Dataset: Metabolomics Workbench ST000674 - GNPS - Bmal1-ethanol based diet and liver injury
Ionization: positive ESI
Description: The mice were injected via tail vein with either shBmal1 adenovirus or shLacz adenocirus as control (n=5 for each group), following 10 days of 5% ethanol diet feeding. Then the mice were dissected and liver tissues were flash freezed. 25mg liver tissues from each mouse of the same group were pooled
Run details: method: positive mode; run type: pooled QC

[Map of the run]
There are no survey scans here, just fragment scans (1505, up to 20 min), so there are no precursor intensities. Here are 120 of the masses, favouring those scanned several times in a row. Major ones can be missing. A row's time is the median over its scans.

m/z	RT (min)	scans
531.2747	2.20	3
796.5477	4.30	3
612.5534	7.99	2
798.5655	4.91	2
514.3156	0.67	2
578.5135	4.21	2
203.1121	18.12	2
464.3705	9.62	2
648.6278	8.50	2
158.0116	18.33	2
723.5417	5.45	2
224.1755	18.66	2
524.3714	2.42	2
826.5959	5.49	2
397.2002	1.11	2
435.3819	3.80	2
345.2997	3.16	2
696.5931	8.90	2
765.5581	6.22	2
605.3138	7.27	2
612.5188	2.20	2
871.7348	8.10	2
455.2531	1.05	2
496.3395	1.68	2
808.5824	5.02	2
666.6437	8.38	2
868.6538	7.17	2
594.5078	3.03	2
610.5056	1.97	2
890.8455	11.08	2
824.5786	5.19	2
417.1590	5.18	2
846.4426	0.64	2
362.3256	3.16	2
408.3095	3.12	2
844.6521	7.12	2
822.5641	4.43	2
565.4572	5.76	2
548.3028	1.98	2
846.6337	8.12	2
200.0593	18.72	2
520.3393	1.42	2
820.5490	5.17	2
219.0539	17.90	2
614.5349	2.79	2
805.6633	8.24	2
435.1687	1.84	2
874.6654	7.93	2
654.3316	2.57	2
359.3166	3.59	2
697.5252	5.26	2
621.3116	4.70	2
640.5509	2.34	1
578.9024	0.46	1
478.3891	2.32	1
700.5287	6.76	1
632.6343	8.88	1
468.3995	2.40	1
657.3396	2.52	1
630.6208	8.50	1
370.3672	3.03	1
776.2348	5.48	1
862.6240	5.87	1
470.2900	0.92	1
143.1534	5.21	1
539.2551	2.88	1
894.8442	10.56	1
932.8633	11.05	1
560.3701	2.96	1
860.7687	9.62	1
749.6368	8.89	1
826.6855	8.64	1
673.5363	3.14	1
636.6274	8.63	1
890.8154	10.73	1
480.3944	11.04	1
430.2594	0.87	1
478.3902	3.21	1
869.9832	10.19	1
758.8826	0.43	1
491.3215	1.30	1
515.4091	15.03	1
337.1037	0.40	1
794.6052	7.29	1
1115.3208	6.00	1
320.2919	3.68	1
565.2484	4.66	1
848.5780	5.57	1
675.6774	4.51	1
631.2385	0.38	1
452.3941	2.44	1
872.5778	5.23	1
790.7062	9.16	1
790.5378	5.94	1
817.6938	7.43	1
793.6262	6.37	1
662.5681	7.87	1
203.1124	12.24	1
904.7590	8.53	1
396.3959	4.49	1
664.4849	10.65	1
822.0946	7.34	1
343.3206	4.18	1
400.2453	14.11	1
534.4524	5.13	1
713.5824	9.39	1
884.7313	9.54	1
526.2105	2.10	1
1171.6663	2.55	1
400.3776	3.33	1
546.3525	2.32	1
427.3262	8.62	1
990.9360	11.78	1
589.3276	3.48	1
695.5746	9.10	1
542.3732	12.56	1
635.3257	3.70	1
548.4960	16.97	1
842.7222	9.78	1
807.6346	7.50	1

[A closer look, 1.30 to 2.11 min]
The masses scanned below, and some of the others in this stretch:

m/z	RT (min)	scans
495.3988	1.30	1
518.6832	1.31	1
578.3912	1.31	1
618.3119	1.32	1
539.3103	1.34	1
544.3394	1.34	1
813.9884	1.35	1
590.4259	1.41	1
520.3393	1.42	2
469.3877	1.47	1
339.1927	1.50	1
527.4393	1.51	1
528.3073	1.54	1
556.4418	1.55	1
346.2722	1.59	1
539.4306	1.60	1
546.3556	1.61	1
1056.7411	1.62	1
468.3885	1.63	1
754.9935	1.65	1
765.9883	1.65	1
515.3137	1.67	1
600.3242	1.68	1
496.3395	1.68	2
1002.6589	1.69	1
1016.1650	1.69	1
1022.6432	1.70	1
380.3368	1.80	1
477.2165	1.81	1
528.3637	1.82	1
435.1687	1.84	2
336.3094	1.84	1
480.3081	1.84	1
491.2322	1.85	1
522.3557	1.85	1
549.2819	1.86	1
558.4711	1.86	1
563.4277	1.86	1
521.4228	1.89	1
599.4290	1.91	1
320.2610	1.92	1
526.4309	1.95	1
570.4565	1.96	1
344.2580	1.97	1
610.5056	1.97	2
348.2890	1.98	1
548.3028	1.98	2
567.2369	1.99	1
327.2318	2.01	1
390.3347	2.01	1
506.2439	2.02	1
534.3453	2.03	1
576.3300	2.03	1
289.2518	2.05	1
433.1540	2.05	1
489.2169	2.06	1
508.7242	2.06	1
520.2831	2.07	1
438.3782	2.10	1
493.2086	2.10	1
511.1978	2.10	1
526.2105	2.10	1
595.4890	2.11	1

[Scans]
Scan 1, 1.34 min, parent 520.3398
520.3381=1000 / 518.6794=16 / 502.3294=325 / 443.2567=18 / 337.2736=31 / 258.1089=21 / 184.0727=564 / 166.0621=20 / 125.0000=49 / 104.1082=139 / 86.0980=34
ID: [M+H]+ of LPC 18:2, C26H50NO7P (rule-based lipid annotation).
Fragment ions:
- m/z 125.0000 C2H6O4P+
- m/z 184.0727 C5H15NO4P+
- m/z 337.2736 C21H37O3+
- m/z 502.3294 C26H49NO6P+ loss of H2O
- m/z 520.3381 C26H51NO7P+ precursor

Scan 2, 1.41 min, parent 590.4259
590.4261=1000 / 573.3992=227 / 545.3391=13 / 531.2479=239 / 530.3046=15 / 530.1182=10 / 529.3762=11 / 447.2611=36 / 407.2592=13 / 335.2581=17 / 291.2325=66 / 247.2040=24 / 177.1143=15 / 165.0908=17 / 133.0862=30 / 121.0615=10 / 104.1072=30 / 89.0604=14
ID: The ion is C31H60NO9+. Likely class: Phenol ethers.
Fragment ions:
- m/z 165.0908 C10H13O2+
- m/z 291.2325 C19H31O2+
- m/z 447.2611 C22H39O9+
- m/z 529.3762 C29H53O8+ loss of C2H7NO
- m/z 573.3992 C31H57O9+ loss of NH3
- m/z 590.4261 C31H60NO9+ precursor

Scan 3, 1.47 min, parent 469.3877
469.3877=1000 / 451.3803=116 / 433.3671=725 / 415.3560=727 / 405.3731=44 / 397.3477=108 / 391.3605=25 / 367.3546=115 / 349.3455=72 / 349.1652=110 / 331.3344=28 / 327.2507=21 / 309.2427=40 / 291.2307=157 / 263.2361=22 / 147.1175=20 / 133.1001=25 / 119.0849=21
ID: The ion is C28H53O5+.
Fragment ions:
- m/z 309.2427 C19H33O3+
- m/z 349.3455 C24H45O+
- m/z 397.3477 C28H45O+
- m/z 405.3731 C27H49O2+ loss of CH2O2 + H2O
- m/z 415.3560 C28H47O2+ loss of 3 H2O
- m/z 433.3671 C28H49O3+ loss of 2 H2O
- m/z 451.3803 C28H51O4+ loss of H2O
- m/z 469.3877 C28H53O5+ precursor

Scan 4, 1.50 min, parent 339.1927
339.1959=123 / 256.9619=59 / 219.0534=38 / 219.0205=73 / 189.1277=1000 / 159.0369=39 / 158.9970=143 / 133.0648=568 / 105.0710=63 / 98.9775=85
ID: The ion is C22H27O3+.
Fragment ions:
- m/z 105.0710 C8H9+
- m/z 133.0648 C9H9O+
- m/z 189.1277 C13H17O+
- m/z 339.1959 C22H27O3+ precursor

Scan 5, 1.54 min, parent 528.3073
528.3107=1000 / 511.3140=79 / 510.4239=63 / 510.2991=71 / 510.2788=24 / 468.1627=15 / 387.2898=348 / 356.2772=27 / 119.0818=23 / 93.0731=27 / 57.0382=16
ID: LPE 22:5, C27H46NO7P, [M+H]+; lysophosphatidylethanolamine by its class-specific fragments.
Fragment ions:
- m/z 387.2898 C25H39O3+
- m/z 510.2991 C27H45NO6P+ loss of H2O
- m/z 528.3107 C27H47NO7P+ precursor

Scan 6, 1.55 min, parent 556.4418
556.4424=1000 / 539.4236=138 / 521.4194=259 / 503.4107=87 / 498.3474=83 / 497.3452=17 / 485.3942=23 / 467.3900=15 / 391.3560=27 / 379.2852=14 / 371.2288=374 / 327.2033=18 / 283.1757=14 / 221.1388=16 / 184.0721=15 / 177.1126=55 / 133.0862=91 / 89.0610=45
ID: [M+NH4]+ of C28H58O9; a weak lead is Octaethylene glycol monododecyl ether, CCCCCCCCCCCCOCCOCCOCCOCCOCCOCCOCCOCCO or something close to it.

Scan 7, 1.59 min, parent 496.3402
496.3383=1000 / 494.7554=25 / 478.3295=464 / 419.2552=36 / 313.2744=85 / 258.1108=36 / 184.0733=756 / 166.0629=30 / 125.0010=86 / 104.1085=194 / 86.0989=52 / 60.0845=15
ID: Fragments are those of a lysophosphatidylcholine. Mass fits LPC 16:0, C24H50NO7P, as [M+H]+.
Fragment ions:
- m/z 125.0010 C2H6O4P+
- m/z 166.0629 C5H13NO3P+
- m/z 184.0733 C5H15NO4P+
- m/z 258.1108 C8H21NO6P+
- m/z 313.2744 C19H37O3+
- m/z 419.2552 C21H40O6P+
- m/z 478.3295 C24H49NO6P+ loss of H2O
- m/z 496.3383 C24H51NO7P+ precursor

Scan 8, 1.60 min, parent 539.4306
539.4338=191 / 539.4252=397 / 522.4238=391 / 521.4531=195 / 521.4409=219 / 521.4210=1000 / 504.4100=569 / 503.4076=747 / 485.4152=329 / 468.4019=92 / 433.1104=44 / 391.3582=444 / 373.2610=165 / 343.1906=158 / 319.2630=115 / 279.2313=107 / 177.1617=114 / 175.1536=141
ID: Best ion formula, uncertain: C32H59O6+. This scan alone may not settle the call.
Fragment ions:
- m/z 279.2313 C18H31O2+
- m/z 319.2630 C21H35O2+
- m/z 373.2610 C20H37O6+
- m/z 391.3582 C26H47O2+
- m/z 503.4076 C32H55O4+ loss of 2 H2O
- m/z 521.4210 C32H57O5+ loss of H2O
- m/z 539.4252 C32H59O6+ precursor
- m/z 539.4338 C32H59O6+ precursor

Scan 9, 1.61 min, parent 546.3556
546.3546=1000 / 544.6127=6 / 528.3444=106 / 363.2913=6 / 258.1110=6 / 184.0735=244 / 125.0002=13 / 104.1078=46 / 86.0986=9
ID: LPC 20:3, C28H52NO7P, [M+H]+; lysophosphatidylcholine by its class-specific fragments. The chain is known only by its carbons and double bonds.
Fragment ions:
- m/z 104.1078 C5H14NO+
- m/z 125.0002 C2H6O4P+
- m/z 184.0735 C5H15NO4P+
- m/z 528.3444 C28H51NO6P+ loss of H2O
- m/z 546.3546 C28H53NO7P+ precursor

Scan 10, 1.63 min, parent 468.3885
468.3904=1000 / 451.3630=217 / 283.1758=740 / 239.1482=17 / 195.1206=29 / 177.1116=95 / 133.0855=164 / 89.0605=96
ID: [M+NH4]+ of C24H50O7; a weak lead is Hexaethylene glycol monododecyl ether, CCCCCCCCCCCCOCCOCCOCCOCCOCCOCCO or something close to it. Likely class: Organooxygen compounds.
Fragment ions:
- m/z 283.1758 C12H27O7+
- m/z 451.3630 C24H51O7+ loss of NH3
- m/z 468.3904 C24H54NO7+ precursor
Ranked candidates for C24H50O7 [M+NH4]+:
- Hexaethylene glycol monododecyl ether, CCCCCCCCCCCCOCCOCCOCCOCCOCCOCCO 27%
- CCCCCCCCCCC(C)OCCOCCOCCOCCOCCOCCO (in silico) 4%
- CCCCCCCC(CCCC)OCCOCCOCCOCCOCCOCCO 3%
- something else 66%

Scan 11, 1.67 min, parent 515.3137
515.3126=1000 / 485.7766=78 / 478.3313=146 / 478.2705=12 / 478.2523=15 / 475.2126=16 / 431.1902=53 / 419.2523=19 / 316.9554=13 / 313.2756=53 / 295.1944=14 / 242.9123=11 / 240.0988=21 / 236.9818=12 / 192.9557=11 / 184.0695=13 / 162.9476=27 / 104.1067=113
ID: Fragments with one fitting formula: 104.1067 C5H14NO+.

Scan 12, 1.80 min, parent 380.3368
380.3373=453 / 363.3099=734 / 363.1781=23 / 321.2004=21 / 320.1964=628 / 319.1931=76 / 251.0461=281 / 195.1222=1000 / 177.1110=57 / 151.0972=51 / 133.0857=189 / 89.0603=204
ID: Likely 3,6,9,12-Tetraoxatetracosan-1-ol, CCCCCCCCCCCCOCCOCCOCCOCCO or a close isomer (C20H42O5, [M+NH4]+). Likely class: Organooxygen compounds.
Fragment ions:
- m/z 151.0972 C6H15O4+
- m/z 195.1222 C8H19O5+
- m/z 363.3099 C20H43O5+ loss of NH3
- m/z 380.3373 C20H46NO5+ precursor

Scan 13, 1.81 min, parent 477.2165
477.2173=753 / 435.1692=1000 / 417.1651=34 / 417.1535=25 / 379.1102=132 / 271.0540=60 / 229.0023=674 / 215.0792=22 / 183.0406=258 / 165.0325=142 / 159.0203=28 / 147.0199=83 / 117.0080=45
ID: Best ion formula, uncertain: C22H39O7P2+.
Fragment ions:
- m/z 147.0199 C5H8O3P+
- m/z 229.0023 C5H11O6P2+
- m/z 435.1692 C19H33O7P2+ loss of C3H6
- m/z 477.2173 C22H39O7P2+ precursor

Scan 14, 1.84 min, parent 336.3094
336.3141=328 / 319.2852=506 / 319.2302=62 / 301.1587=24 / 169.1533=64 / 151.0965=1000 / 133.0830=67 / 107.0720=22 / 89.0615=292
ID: [M+NH4]+ of C18H38O4; a weak lead is Triethylene Glycol Monododecyl Ether, CCCCCCCCCCCCOCCOCCOCCO or something close to it. This scan alone may not settle the call.
Fragment ions:
- m/z 151.0965 C6H15O4+
- m/z 319.2852 C18H39O4+ loss of NH3
- m/z 336.3141 C18H42NO4+ precursor

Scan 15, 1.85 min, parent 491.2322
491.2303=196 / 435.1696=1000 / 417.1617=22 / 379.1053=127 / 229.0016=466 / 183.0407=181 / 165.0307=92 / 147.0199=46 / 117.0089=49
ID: Best ion formula, uncertain: C23H41O7P2+.
Fragment ions:
- m/z 147.0199 C5H8O3P+
- m/z 165.0307 C5H10O4P+
- m/z 229.0016 C5H11O6P2+
- m/z 379.1053 C15H25O7P2+
- m/z 435.1696 C19H33O7P2+ loss of C4H8
- m/z 491.2303 C23H41O7P2+ precursor

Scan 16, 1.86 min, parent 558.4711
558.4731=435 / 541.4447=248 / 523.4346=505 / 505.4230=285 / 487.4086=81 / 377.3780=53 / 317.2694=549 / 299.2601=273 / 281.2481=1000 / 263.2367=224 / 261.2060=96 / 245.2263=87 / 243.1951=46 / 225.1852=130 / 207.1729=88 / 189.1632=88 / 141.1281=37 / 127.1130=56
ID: Best ion formula, uncertain: C32H64NO6+.
Fragment ions:
- m/z 189.1632 C14H21+
- m/z 225.1852 C14H25O2+
- m/z 243.1951 C14H27O3+
- m/z 245.2263 C18H29+
- m/z 261.2060 C14H29O4+
- m/z 263.2367 C18H31O+
- m/z 281.2481 C18H33O2+
- m/z 299.2601 C18H35O3+
- m/z 317.2694 C18H37O4+
- m/z 377.3780 C26H49O+
- m/z 505.4230 C32H57O4+ loss of 2 H2O + NH3
- m/z 523.4346 C32H59O5+ loss of H2O + NH3
- m/z 541.4447 C32H61O6+ loss of NH3
- m/z 558.4731 C32H64NO6+ precursor

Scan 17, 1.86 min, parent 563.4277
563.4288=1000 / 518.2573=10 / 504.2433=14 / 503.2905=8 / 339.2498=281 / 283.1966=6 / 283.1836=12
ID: Best ion formula, uncertain: C32H60NaO6+. Another ion of the same compound would help confirm this.
Fragment ions:
- m/z 339.2498 C18H36NaO4+
- m/z 563.4288 C32H60NaO6+ precursor

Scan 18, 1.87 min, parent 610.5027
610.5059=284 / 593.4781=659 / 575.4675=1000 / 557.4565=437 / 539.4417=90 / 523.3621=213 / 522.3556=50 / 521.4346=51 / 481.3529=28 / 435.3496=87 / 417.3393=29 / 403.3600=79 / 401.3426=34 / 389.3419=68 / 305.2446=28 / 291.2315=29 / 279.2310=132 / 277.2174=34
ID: Ion C36H68NO6+, likely [M+NH4]+ of C36H64O6; structure open.
Fragment ions:
- m/z 279.2310 C18H31O2+
- m/z 389.3419 C26H45O2+
- m/z 403.3600 C27H47O2+
- m/z 435.3496 C27H47O4+
- m/z 521.4346 C36H57O2+
- m/z 557.4565 C36H61O4+ loss of 2 H2O + NH3
- m/z 575.4675 C36H63O5+ loss of H2O + NH3
- m/z 593.4781 C36H65O6+ loss of NH3
- m/z 610.5059 C36H68NO6+ precursor

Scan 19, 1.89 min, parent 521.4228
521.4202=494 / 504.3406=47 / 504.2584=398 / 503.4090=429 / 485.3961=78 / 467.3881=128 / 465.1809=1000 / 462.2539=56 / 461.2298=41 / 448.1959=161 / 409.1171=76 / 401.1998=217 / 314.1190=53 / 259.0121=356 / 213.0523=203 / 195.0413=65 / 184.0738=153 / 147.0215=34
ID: Best ion formula, uncertain: C32H57O5+.

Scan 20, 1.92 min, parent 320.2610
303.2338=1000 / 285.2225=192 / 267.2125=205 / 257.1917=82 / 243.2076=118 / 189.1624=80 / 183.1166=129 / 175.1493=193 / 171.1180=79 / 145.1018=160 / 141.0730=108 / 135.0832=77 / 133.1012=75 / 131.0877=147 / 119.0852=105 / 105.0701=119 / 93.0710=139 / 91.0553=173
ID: The ion is C20H34NO2+.
Fragment ions:
- m/z 91.0553 C7H7+
- m/z 93.0710 C7H9+
- m/z 105.0701 C8H9+
- m/z 119.0852 C9H11+
- m/z 133.1012 C10H13+
- m/z 145.1018 C11H13+
- m/z 171.1180 C13H15+
- m/z 175.1493 C13H19+
- m/z 257.1917 C18H25O+
- m/z 267.2125 C20H27+ loss of 2 H2O + NH3
- m/z 285.2225 C20H29O+ loss of H2O + NH3
- m/z 303.2338 C20H31O2+ loss of NH3

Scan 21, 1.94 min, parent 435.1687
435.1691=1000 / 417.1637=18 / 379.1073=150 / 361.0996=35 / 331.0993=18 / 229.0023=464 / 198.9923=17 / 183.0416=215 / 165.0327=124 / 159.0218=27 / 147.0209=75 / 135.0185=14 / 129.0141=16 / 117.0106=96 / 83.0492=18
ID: Ion C19H33O7P2+, likely [M+H]+ of C19H32O7P2; structure open. Likely class: Benzene and substituted derivatives.
Fragment ions:
- m/z 147.0209 C5H8O3P+
- m/z 159.0218 C6H8O3P+
- m/z 229.0023 C5H11O6P2+
- m/z 379.1073 C15H25O7P2+ loss of C4H8
- m/z 435.1691 C19H33O7P2+ precursor
Ranked candidates for C19H32O7P2 [M+H]+:
- CC(C)(C)c1ccc(OP2OCC(CO)(COP(O)O)CO2)c(C(C)(C)C)c1 (in silico) 20%
- something else 80%

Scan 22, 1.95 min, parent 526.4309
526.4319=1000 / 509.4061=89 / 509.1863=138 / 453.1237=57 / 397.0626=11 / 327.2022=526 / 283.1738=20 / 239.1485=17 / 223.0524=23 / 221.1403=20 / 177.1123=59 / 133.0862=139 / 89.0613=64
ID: Ion C27H60NO8+, likely [M+NH4]+ of C27H56O8; structure open. Likely class: Organooxygen compounds.
Fragment ions:
- m/z 327.2022 C14H31O8+
- m/z 509.4061 C27H57O8+ loss of NH3
- m/z 526.4319 C27H60NO8+ precursor

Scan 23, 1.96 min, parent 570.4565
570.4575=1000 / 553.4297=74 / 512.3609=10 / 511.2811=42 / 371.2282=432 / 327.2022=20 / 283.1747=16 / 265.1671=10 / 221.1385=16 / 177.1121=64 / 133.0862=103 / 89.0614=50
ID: Ion C29H64NO9+, likely [M+NH4]+ of C29H60O9; structure open. Likely class: Organooxygen compounds.
Fragment ions:
- m/z 133.0862 C6H13O3+
- m/z 177.1121 C8H17O4+
- m/z 327.2022 C14H31O8+
- m/z 371.2282 C16H35O9+
- m/z 553.4297 C29H61O9+ loss of NH3
- m/z 570.4575 C29H64NO9+ precursor
Ranked candidates for C29H60O9 [M+NH4]+:
- CCCCCCCCCCCC(C)OCCOCCOCCOCCOCCOCCOCCOCCO 23%
- CCCCCCCCCCCCCOCCOCCOCCOCCOCCOCCOCCOCCO 6%
- CCCCCCC(CCCCCC)OCCOCCOCCOCCOCCOCCOCCOCCO (in silico) 3%
- something else 68%

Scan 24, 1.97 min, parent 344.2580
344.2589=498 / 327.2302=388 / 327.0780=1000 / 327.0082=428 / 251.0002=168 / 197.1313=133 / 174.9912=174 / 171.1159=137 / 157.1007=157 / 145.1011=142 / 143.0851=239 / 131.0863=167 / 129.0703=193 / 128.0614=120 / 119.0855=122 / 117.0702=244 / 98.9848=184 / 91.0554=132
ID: The ion is C22H34NO2+.
Fragment ions:
- m/z 91.0554 C7H7+
- m/z 117.0702 C9H9+
- m/z 119.0855 C9H11+
- m/z 128.0614 C10H8+•
- m/z 129.0703 C10H9+
- m/z 131.0863 C10H11+
- m/z 143.0851 C11H11+
- m/z 145.1011 C11H13+
- m/z 157.1007 C12H13+
- m/z 171.1159 C13H15+
- m/z 327.2302 C22H31O2+ loss of NH3
- m/z 344.2589 C22H34NO2+ precursor

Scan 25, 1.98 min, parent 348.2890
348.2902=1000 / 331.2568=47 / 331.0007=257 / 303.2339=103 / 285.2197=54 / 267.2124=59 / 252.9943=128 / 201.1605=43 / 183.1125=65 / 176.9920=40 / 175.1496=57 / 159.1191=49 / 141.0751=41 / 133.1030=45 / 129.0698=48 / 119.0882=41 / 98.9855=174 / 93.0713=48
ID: Best ion formula, uncertain: C22H38NO2+.

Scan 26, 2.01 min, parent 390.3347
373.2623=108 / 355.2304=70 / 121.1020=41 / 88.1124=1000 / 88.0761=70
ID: Fragments with one fitting formula: 88.1124 C5H14N+, 88.0761 C4H10NO+. Ranked ion formulas (unconfirmed): C25H44NO2+, score 0.39.

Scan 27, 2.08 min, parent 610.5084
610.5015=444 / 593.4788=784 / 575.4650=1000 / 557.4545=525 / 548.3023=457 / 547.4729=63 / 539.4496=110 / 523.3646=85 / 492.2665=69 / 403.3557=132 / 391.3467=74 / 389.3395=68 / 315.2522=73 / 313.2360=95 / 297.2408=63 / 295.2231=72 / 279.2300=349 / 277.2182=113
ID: Ion C36H68NO6+, likely [M+NH4]+ of C36H64O6; structure open.
Fragment ions:
- m/z 277.2182 C18H29O2+
- m/z 313.2360 C18H33O4+
- m/z 315.2522 C18H35O4+
- m/z 389.3395 C26H45O2+
- m/z 403.3557 C27H47O2+
- m/z 539.4496 C36H59O3+
- m/z 547.4729 C35H63O4+ loss of CH5NO2
- m/z 557.4545 C36H61O4+ loss of 2 H2O + NH3
- m/z 575.4650 C36H63O5+ loss of H2O + NH3
- m/z 593.4788 C36H65O6+ loss of NH3
- m/z 610.5015 C36H68NO6+ precursor

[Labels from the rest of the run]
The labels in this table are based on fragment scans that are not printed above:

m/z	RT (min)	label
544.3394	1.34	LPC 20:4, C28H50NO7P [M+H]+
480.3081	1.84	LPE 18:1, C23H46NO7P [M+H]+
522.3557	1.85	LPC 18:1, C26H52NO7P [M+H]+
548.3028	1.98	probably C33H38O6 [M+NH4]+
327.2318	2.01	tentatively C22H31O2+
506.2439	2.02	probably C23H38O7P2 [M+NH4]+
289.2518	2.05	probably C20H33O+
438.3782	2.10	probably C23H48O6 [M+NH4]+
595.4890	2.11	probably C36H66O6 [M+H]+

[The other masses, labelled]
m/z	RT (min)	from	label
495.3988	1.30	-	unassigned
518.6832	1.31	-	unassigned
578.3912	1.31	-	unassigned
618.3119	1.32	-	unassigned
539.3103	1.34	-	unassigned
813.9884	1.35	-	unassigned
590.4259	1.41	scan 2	C31H60NO9+
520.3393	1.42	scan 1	LPC 18:2, C26H50NO7P [M+H]+
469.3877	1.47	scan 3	C28H53O5+
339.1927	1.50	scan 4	C22H27O3+
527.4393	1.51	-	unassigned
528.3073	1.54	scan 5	LPE 22:5, C27H46NO7P [M+H]+
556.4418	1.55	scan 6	tentatively Octaethylene glycol monododecyl ether or an isomer, C28H58O9 [M+NH4]+, usually a lab contaminant
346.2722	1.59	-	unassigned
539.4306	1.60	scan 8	tentatively C32H59O6+
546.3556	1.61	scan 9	LPC 20:3, C28H52NO7P [M+H]+
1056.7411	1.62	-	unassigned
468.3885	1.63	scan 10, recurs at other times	tentatively Hexaethylene glycol monododecyl ether or an isomer, C24H50O7 [M+NH4]+, usually a lab contaminant (perhaps background, or a peak's tail)
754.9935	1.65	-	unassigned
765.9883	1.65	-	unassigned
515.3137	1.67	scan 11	unassigned
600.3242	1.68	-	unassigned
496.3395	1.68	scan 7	LPC 16:0, C24H50NO7P [M+H]+
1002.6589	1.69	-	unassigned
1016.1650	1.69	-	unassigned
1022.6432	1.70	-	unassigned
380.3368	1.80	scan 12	likely 3,6,9,12-Tetraoxatetracosan-1-ol or an isomer, C20H42O5 [M+NH4]+, usually a lab contaminant
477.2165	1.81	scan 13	tentatively C22H39O7P2+
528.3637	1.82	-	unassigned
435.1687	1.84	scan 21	probably C19H32O7P2 [M+H]+
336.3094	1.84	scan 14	tentatively Triethylene Glycol Monododecyl Ether or an isomer, C18H38O4 [M+NH4]+, usually a lab contaminant
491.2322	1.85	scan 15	tentatively C23H41O7P2+
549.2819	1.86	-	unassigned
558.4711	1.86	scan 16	tentatively C32H64NO6+
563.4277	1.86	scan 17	tentatively C32H60NaO6+
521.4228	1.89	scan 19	tentatively C32H57O5+
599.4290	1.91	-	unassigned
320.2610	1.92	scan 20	C20H34NO2+
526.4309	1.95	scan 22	probably C27H56O8 [M+NH4]+
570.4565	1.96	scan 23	probably C29H60O9 [M+NH4]+
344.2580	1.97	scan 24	C22H34NO2+
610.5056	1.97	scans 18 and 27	probably C36H64O6 [M+NH4]+
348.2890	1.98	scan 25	tentatively C22H38NO2+
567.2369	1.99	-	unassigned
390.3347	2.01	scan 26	unassigned
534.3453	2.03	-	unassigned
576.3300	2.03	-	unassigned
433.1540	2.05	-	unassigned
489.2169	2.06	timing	probably [M+H]+ of the molecule that gives 506.2439 (C23H38O7P2)
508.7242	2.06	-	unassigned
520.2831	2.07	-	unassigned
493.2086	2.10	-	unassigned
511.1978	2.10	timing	probably [M+Na]+ of the molecule that gives 506.2439 (C23H38O7P2)
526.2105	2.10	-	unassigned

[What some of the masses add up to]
- At 2.02 min, 3 masses probably come from one molecule, C23H38O7P2: 506.2439 [M+NH4]+, 489.2169 [M+H]+ and 511.1978 [M+Na]+.